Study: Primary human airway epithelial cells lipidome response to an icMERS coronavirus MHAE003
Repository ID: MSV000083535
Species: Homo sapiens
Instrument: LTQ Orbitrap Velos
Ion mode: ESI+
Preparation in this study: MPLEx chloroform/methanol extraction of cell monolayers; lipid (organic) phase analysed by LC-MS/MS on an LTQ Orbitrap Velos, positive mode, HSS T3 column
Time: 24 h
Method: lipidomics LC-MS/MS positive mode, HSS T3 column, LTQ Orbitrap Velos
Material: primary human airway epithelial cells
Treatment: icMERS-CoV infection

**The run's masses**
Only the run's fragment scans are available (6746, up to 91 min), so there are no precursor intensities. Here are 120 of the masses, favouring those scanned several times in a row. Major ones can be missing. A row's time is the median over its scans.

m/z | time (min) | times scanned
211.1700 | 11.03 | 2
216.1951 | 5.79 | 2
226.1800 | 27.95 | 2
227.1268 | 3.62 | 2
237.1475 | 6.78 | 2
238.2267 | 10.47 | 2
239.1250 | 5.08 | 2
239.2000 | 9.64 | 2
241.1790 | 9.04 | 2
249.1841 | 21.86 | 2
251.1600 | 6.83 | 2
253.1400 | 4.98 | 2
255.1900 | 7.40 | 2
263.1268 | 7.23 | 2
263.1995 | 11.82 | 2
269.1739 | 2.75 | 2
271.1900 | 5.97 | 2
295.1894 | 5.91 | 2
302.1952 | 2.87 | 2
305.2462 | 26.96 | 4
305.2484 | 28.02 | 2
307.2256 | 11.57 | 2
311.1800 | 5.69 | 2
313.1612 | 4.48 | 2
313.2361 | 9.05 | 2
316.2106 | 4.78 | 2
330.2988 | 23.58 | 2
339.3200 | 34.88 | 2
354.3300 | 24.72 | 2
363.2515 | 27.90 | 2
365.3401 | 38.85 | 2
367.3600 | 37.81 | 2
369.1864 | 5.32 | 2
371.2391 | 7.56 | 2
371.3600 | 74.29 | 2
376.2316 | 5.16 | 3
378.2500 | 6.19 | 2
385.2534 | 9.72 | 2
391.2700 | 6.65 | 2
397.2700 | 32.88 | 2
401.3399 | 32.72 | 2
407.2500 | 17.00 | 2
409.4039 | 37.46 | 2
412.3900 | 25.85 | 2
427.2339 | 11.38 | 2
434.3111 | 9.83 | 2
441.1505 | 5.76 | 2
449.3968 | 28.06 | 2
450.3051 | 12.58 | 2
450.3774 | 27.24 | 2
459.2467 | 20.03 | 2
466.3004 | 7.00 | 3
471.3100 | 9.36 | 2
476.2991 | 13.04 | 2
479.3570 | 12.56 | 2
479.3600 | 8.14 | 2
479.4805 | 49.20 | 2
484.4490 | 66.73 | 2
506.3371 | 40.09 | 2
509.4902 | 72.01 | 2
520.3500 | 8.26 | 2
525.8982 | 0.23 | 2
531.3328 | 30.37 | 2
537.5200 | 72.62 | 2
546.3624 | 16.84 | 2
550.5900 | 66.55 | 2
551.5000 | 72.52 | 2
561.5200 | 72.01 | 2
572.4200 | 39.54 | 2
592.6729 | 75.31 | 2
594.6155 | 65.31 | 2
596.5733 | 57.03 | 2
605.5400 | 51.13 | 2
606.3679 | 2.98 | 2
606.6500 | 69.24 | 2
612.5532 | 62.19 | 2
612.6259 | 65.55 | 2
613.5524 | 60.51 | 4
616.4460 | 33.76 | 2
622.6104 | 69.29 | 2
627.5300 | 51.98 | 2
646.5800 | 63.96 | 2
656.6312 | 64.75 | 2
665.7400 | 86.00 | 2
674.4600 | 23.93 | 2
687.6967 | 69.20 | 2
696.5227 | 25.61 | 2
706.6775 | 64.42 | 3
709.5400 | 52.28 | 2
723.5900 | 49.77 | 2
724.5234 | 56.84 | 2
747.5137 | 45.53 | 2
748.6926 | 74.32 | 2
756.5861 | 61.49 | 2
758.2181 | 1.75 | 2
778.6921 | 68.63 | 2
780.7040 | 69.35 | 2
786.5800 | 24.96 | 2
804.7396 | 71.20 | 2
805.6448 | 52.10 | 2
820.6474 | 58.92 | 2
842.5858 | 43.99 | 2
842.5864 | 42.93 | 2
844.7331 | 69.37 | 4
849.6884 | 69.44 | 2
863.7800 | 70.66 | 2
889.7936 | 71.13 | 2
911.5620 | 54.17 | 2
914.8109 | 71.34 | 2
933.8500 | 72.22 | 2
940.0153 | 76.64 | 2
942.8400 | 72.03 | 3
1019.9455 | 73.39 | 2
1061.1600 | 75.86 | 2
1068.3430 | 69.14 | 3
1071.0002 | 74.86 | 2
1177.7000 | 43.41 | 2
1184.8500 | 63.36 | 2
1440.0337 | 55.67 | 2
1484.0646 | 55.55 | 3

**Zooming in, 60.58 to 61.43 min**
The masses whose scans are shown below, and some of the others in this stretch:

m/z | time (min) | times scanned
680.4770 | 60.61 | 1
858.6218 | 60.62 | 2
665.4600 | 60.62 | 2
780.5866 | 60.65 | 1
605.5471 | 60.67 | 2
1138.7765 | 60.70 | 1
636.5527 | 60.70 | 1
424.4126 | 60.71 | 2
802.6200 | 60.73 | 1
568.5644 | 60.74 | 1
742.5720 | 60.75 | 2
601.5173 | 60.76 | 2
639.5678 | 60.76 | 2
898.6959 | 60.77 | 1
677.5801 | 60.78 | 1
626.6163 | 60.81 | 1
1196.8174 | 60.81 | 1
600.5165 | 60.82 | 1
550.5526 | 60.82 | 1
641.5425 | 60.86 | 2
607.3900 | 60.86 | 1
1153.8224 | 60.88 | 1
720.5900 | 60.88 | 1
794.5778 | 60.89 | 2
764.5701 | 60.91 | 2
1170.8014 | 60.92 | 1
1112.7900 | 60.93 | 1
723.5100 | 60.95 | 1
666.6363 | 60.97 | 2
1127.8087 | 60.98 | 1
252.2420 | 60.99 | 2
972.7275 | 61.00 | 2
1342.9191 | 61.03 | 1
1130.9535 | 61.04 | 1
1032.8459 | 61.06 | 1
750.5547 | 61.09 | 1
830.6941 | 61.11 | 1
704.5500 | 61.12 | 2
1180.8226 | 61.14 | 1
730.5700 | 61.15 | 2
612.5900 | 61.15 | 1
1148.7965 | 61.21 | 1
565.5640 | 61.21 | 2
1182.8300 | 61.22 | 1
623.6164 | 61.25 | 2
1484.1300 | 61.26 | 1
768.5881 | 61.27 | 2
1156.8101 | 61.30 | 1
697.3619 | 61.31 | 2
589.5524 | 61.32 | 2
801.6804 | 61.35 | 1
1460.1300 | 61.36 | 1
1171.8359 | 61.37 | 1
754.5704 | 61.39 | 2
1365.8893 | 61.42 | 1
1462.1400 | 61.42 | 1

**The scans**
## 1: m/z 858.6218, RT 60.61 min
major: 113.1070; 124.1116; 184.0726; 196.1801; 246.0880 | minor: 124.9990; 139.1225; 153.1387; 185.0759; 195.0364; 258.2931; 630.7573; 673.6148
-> By mass alone: 139.1225 C8H15N2+, 124.1116 C8H14N+, 113.1070 C6H13N2+.

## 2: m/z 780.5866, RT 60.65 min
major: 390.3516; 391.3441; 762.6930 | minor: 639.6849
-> Tentative composition C45H83NO7P+.

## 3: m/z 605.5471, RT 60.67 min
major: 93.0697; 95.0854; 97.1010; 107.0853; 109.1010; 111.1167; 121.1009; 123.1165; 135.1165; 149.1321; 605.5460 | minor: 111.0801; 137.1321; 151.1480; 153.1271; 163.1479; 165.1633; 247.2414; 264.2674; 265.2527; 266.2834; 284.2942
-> C39H73O4+; most likely C39H74O5 as [M+H-H2O]+. No structure assigned.
Annotated peaks: 605.5460: C39H73O4+ (precursor); 265.2527: C18H33O+; 247.2414: C18H31+; 163.1479: C12H19+; 151.1480: C11H19+; 149.1321: C11H17+; 137.1321: C10H17+; 135.1165: C10H15+; 123.1165: C9H15+; 121.1009: C9H13+; 111.1167: C8H15+; 111.0801: C7H11O+; 109.1010: C8H13+; 107.0853: C8H11+; 97.1010: C7H13+; 95.0854: C7H11+; 93.0697: C7H9+

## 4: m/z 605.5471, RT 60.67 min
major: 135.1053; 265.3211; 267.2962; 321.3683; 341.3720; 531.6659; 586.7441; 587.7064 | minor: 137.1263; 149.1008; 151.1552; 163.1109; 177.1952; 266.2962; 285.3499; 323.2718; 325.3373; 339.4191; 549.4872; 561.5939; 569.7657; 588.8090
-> The ion is C39H73O4+. This scan alone may not settle the call.

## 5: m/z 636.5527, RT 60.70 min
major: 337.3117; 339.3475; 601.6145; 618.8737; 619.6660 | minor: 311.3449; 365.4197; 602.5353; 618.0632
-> Tentative composition C39H74NO5+. This scan alone may not settle the call. Some main peaks are unassigned, so the spectrum may be mixed.

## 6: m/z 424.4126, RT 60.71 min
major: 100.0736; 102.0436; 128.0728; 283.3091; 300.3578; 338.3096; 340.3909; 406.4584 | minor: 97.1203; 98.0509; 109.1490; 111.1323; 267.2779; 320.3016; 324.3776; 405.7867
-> Tentative composition C27H54NO2+. This scan alone may not settle the call.

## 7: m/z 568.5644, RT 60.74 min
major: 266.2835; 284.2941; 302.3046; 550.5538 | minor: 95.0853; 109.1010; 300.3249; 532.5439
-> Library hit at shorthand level: Cer 36:0;O2 | C36H73NO3 | [M+H]+.
Annotated peaks: 550.5538: C36H72NO2+ (H2O lost); 532.5439: C36H70NO+ (2 H2O lost); 302.3046: C18H40NO2+; 284.2941: C18H38NO+; 266.2835: C18H36N+; 109.1010: C8H13+; 95.0853: C7H11+

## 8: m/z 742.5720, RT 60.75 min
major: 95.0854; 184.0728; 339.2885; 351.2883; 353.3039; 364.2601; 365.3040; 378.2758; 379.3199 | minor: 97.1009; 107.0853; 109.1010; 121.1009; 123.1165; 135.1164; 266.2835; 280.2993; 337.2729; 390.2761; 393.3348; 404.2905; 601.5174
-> C42H81NO7P+; most likely C42H80NO7P as [M+H]+. No structure assigned. Class: Glycerophospholipids.
Annotated peaks: 601.5174: C39H69O4+; 404.2905: C21H43NO4P+; 393.3348: C25H45O3+; 379.3199: C24H43O3+; 378.2758: C19H41NO4P+; 365.3040: C23H41O3+; 364.2601: C18H39NO4P+; 353.3039: C22H41O3+; 351.2883: C22H39O3+; 339.2885: C21H39O3+; 337.2729: C21H37O3+; 280.2993: C19H38N+; 266.2835: C18H36N+; 184.0728: C5H15NO4P+; 135.1164: C10H15+; 121.1009: C9H13+; 109.1010: C8H13+; 97.1009: C7H13+; 95.0854: C7H11+

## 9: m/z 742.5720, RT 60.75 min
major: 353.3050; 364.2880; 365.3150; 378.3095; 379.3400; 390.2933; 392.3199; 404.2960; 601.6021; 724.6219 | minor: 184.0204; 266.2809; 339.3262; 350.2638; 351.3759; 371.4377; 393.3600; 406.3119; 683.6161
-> The ion is C42H81NO7P+. This scan alone may not settle the call.

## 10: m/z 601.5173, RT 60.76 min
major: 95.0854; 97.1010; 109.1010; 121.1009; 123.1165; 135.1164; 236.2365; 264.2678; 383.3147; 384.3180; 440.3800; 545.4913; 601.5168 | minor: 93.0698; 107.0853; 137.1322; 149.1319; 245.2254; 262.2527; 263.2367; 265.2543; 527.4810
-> C39H69O4+; most likely C39H70O5 as [M+H-H2O]+. No structure assigned.
Annotated peaks: 601.5168: C39H69O4+ (precursor); 545.4913: C36H65O3+ (C3H4O lost); 527.4810: C36H63O2+ (C3H6O2 lost); 383.3147: C23H43O4+; 263.2367: C18H31O+; 245.2254: C18H29+; 149.1319: C11H17+; 137.1322: C10H17+; 135.1164: C10H15+; 123.1165: C9H15+; 121.1009: C9H13+; 109.1010: C8H13+; 107.0853: C8H11+; 97.1010: C7H13+; 95.0854: C7H11+; 93.0698: C7H9+

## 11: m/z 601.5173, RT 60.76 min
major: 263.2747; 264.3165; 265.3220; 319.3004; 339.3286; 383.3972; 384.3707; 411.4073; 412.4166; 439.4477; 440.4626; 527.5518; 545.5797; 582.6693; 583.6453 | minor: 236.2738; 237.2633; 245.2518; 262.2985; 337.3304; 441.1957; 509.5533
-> Tentative composition C39H69O4+. Some main peaks are unassigned, so the spectrum may be mixed.

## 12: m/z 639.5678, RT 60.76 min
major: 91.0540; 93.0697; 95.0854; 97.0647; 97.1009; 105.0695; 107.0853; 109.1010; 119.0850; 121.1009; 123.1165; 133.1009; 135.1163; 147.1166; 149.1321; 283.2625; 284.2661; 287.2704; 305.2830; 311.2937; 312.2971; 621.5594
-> Formula only (level 4): C43H74O3, [M+H]+.
Annotated peaks: 621.5594: C43H73O2+ (H2O lost); 311.2937: C20H39O2+; 305.2830: C21H37O+; 283.2625: C18H35O2+; 149.1321: C11H17+; 147.1166: C11H15+; 135.1163: C10H15+; 133.1009: C10H13+; 123.1165: C9H15+; 121.1009: C9H13+; 119.0850: C9H11+; 109.1010: C8H13+; 107.0853: C8H11+; 105.0695: C8H9+; 97.1009: C7H13+; 97.0647: C6H9O+; 95.0854: C7H11+; 93.0697: C7H9+; 91.0540: C7H7+

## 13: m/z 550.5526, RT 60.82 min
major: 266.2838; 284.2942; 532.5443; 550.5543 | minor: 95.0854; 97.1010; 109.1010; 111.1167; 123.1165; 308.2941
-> Comes out with scan 7, and the two masses fit one molecule, C36H73NO3, as [M+H]+ there and [M+H-H2O]+ here. That would make the ion C36H72NO2+.
Annotated peaks: 550.5543: C36H72NO2+ (precursor); 532.5443: C36H70NO+ (H2O lost); 284.2942: C18H38NO+; 266.2838: C18H36N+; 109.1010: C8H13+; 97.1010: C7H13+; 95.0854: C7H11+

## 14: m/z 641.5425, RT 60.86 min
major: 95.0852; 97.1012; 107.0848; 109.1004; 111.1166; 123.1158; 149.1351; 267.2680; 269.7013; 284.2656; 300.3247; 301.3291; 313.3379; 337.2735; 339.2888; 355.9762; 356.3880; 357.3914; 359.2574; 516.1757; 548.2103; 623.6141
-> The ion is C37H73N2O6+. Another ion of the same compound would help confirm this.
Annotated peaks: 356.3880: C23H50NO+; 339.2888: C21H39O3+; 337.2735: C21H37O3+; 300.3247: C19H42NO+; 267.2680: C18H35O+; 123.1158: C9H15+; 111.1166: C8H15+; 109.1004: C8H13+; 107.0848: C8H11+; 97.1012: C7H13+; 95.0852: C7H11+

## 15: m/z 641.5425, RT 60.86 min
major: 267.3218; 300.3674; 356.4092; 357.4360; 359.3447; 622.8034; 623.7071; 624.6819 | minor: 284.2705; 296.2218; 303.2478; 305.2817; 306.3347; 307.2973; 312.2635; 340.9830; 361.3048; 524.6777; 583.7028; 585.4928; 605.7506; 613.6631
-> The ion is C37H73N2O6+. Another ion of the same compound would help confirm this.

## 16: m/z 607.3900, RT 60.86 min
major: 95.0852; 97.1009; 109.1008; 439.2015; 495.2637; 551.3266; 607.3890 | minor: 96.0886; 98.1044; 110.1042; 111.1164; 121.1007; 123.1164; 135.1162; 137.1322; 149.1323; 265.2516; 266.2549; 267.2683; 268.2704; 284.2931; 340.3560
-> C38H56O4P+; most likely C38H55O4P as [M+H]+. No structure assigned.
Annotated peaks: 607.3890: C38H56O4P+ (precursor); 551.3266: C34H48O4P+ (C4H8 lost); 495.2637: C30H40O4P+; 439.2015: C26H32O4P+; 265.2516: C18H33O+; 135.1162: C10H15+; 123.1164: C9H15+; 121.1007: C9H13+; 111.1164: C8H15+; 109.1008: C8H13+; 97.1009: C7H13+; 95.0852: C7H11+
Ranked candidates for C38H55O4P [M+H]+: CC(C)(C)c1ccc(OP(=O)(Oc2ccc(C(C)(C)C)cc2C(C)(C)C)Oc2ccc(C(C)(C)C)cc2C(C)(C)C)cc1 (in silico), p=0.15; (2-tert-butylphenyl) bis(2,4-ditert-butylphenyl) phosphate, CC(C)(C)c1ccc(OP(=O)(Oc2ccccc2C(C)(C)C)Oc2ccc(C(C)(C)C)cc2C(C)(C)C)c(C(C)(C)C)c1, p=0.06; none of these, p=0.79

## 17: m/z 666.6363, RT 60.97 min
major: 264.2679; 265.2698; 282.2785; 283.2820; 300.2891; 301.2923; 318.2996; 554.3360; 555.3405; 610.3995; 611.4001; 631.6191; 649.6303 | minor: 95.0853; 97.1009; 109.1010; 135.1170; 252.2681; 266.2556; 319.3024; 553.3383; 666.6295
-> The ion is C42H84NO4+.

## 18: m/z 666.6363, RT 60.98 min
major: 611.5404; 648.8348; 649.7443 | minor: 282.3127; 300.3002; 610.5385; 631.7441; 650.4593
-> Tentative composition C42H84NO4+. Some main peaks are unassigned, so the spectrum may be mixed.

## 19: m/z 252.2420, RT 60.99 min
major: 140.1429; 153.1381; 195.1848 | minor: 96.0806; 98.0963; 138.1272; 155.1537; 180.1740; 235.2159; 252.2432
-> C15H30N3+; most likely C15H29N3 as [M+H]+. No structure assigned.
Annotated peaks: 252.2432: C15H30N3+ (precursor); 195.1848: C12H23N2+ (C3H7N lost); 180.1740: C12H22N+ (C3H8N2 lost); 153.1381: C9H17N2+ (C6H13N lost); 140.1429: C9H18N+; 138.1272: C9H16N+; 98.0963: C6H12N+

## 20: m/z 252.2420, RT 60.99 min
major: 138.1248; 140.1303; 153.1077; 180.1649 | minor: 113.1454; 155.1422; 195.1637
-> The ion is C15H30N3+. This scan alone may not settle the call. Some main peaks are unassigned, so the spectrum may be mixed.

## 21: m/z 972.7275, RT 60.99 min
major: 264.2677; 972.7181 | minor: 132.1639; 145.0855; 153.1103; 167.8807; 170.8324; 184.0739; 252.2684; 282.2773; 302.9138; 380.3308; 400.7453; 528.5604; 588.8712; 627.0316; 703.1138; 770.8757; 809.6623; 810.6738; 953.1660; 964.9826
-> [M+H]+ of Hex2Cer 42:2;O2, C54H101NO13.
Annotated peaks: 810.6738: C52H90O6+•; 809.6623: C52H89O6+; 380.3308: C27H42N+; 282.2773: C18H36NO+; 264.2677: C18H34N+; 252.2684: C17H34N+; 145.0855: C7H13O3+

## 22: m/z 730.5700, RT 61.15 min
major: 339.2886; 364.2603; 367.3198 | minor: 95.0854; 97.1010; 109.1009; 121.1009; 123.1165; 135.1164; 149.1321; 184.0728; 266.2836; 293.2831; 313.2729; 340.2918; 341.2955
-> The ion is C41H81NO7P+.
Annotated peaks: 367.3198: C23H43O3+; 364.2603: C18H39NO4P+; 339.2886: C21H39O3+; 313.2729: C19H37O3+; 293.2831: C20H37O+; 266.2836: C18H36N+; 184.0728: C5H15NO4P+; 95.0854: C7H11+

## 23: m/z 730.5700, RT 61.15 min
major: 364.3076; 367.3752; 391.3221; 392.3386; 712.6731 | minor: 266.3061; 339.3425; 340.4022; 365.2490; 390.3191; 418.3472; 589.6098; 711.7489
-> Tentative composition C41H81NO7P+.

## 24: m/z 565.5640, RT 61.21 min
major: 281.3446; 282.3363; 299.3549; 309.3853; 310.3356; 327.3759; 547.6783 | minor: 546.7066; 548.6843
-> The ion is C36H73N2O2+. This scan alone may not settle the call. Some main peaks are unassigned, so the spectrum may be mixed.

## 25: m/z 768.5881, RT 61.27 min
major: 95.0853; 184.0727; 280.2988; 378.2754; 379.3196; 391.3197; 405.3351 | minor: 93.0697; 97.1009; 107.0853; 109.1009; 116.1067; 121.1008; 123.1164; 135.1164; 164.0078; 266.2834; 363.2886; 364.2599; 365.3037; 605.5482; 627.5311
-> Tentative composition C44H83NO7P+. Class: Glycerophospholipids.
Annotated peaks: 627.5311: C41H71O4+; 605.5482: C39H73O4+; 405.3351: C26H45O3+; 391.3197: C25H43O3+; 379.3196: C24H43O3+; 378.2754: C19H41NO4P+; 365.3037: C23H41O3+; 364.2599: C18H39NO4P+; 363.2886: C23H39O3+; 280.2988: C19H38N+; 266.2834: C18H36N+; 184.0727: C5H15NO4P+; 135.1164: C10H15+; 123.1164: C9H15+; 121.1008: C9H13+; 109.1009: C8H13+; 107.0853: C8H11+; 97.1009: C7H13+; 95.0853: C7H11+; 93.0697: C7H9+

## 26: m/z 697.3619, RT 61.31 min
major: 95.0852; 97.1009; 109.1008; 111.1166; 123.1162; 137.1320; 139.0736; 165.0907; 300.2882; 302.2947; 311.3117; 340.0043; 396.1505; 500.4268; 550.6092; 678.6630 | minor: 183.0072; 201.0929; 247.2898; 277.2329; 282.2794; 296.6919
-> By mass alone: 137.1320 C10H17+, 123.1162 C9H15+, 111.1166 C8H15+, 109.1008 C8H13+, 97.1009 C7H13+, 95.0852 C7H11+.

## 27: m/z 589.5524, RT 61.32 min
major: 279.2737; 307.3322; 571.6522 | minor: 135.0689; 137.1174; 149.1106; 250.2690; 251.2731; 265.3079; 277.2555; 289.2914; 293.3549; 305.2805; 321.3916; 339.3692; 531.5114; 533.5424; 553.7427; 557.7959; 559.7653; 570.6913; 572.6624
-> The ion is C39H73O3+. This scan alone may not settle the call. Some main peaks are unassigned, so the spectrum may be mixed.

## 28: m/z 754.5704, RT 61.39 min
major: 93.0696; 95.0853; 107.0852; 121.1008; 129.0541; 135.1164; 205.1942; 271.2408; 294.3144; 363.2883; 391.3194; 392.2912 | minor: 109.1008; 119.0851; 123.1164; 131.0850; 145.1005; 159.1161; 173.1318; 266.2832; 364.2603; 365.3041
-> The ion is C43H81NO7P+. Class: Glycerophospholipids.
Annotated peaks: 392.2912: C20H43NO4P+; 391.3194: C25H43O3+; 365.3041: C23H41O3+; 364.2603: C18H39NO4P+; 363.2883: C23H39O3+; 294.3144: C20H40N+; 271.2408: C20H31+; 266.2832: C18H36N+; 205.1942: C15H25+; 173.1318: C13H17+; 159.1161: C12H15+; 135.1164: C10H15+; 131.0850: C10H11+; 129.0541: C6H9O3+; 123.1164: C9H15+; 121.1008: C9H13+; 119.0851: C9H11+; 109.1008: C8H13+; 107.0852: C8H11+; 95.0853: C7H11+; 93.0696: C7H9+

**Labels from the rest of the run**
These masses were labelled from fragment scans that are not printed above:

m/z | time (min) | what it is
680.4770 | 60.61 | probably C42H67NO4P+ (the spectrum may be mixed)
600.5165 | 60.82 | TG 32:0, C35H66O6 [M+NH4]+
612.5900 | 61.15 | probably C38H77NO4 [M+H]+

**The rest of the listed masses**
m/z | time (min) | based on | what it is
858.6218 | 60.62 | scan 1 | unknown
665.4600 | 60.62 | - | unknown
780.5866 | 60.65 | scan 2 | tentatively C45H83NO7P+
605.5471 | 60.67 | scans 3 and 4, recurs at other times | probably C39H74O5 [M+H-H2O]+ (perhaps background, or a peak's tail)
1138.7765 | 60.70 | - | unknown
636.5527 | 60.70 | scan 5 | tentatively C39H74NO5+ (the spectrum may be mixed)
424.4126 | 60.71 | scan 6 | tentatively C27H54NO2+
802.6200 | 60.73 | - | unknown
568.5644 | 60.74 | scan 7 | putatively Cer 36:0;O2, C36H73NO3 [M+H]+
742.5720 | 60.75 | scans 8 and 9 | probably C42H80NO7P [M+H]+
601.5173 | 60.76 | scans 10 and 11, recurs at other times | probably C39H70O5 [M+H-H2O]+ (perhaps background, or a peak's tail)
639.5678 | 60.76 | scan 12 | probably C43H74O3 [M+H]+
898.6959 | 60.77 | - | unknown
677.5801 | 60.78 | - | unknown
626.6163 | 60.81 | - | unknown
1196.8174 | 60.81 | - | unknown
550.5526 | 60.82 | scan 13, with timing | probably [M+H-H2O]+ of the molecule that gives 568.5644 (putatively Cer 36:0;O2)
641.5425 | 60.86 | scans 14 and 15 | probably C37H73N2O6+
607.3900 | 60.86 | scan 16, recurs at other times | probably C38H55O4P [M+H]+ (perhaps background, or a peak's tail)
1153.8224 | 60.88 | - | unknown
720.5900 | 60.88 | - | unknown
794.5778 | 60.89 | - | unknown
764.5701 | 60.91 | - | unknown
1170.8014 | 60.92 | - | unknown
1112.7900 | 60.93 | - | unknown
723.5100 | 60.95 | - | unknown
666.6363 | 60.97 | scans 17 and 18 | probably C42H84NO4+
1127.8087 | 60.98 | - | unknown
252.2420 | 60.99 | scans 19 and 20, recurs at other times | probably C15H29N3 [M+H]+ (perhaps background, or a peak's tail)
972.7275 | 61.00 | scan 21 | Hex2Cer 42:2;O2, C54H101NO13 [M+H]+
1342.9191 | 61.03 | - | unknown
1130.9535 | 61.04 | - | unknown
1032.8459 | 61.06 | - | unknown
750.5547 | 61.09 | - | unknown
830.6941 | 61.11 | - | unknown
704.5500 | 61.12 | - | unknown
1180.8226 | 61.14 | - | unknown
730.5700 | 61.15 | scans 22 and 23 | C41H81NO7P+
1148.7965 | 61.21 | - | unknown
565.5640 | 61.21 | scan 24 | probably C36H73N2O2+ (the spectrum may be mixed)
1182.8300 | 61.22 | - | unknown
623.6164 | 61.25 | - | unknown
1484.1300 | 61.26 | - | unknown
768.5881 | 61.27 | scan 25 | tentatively C44H83NO7P+
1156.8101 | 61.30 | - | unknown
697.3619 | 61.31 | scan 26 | unknown
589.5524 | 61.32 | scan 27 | probably C39H73O3+ (the spectrum may be mixed)
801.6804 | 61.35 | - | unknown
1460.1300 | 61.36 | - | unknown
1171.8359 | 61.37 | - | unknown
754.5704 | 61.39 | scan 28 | C43H81NO7P+
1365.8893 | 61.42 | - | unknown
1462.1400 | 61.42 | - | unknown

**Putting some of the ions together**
- At 60.74 min, 2 masses probably come from one molecule, putatively Cer 36:0;O2 (C36H73NO3): 568.5644 [M+H]+ and 550.5526 [M+H-H2O]+.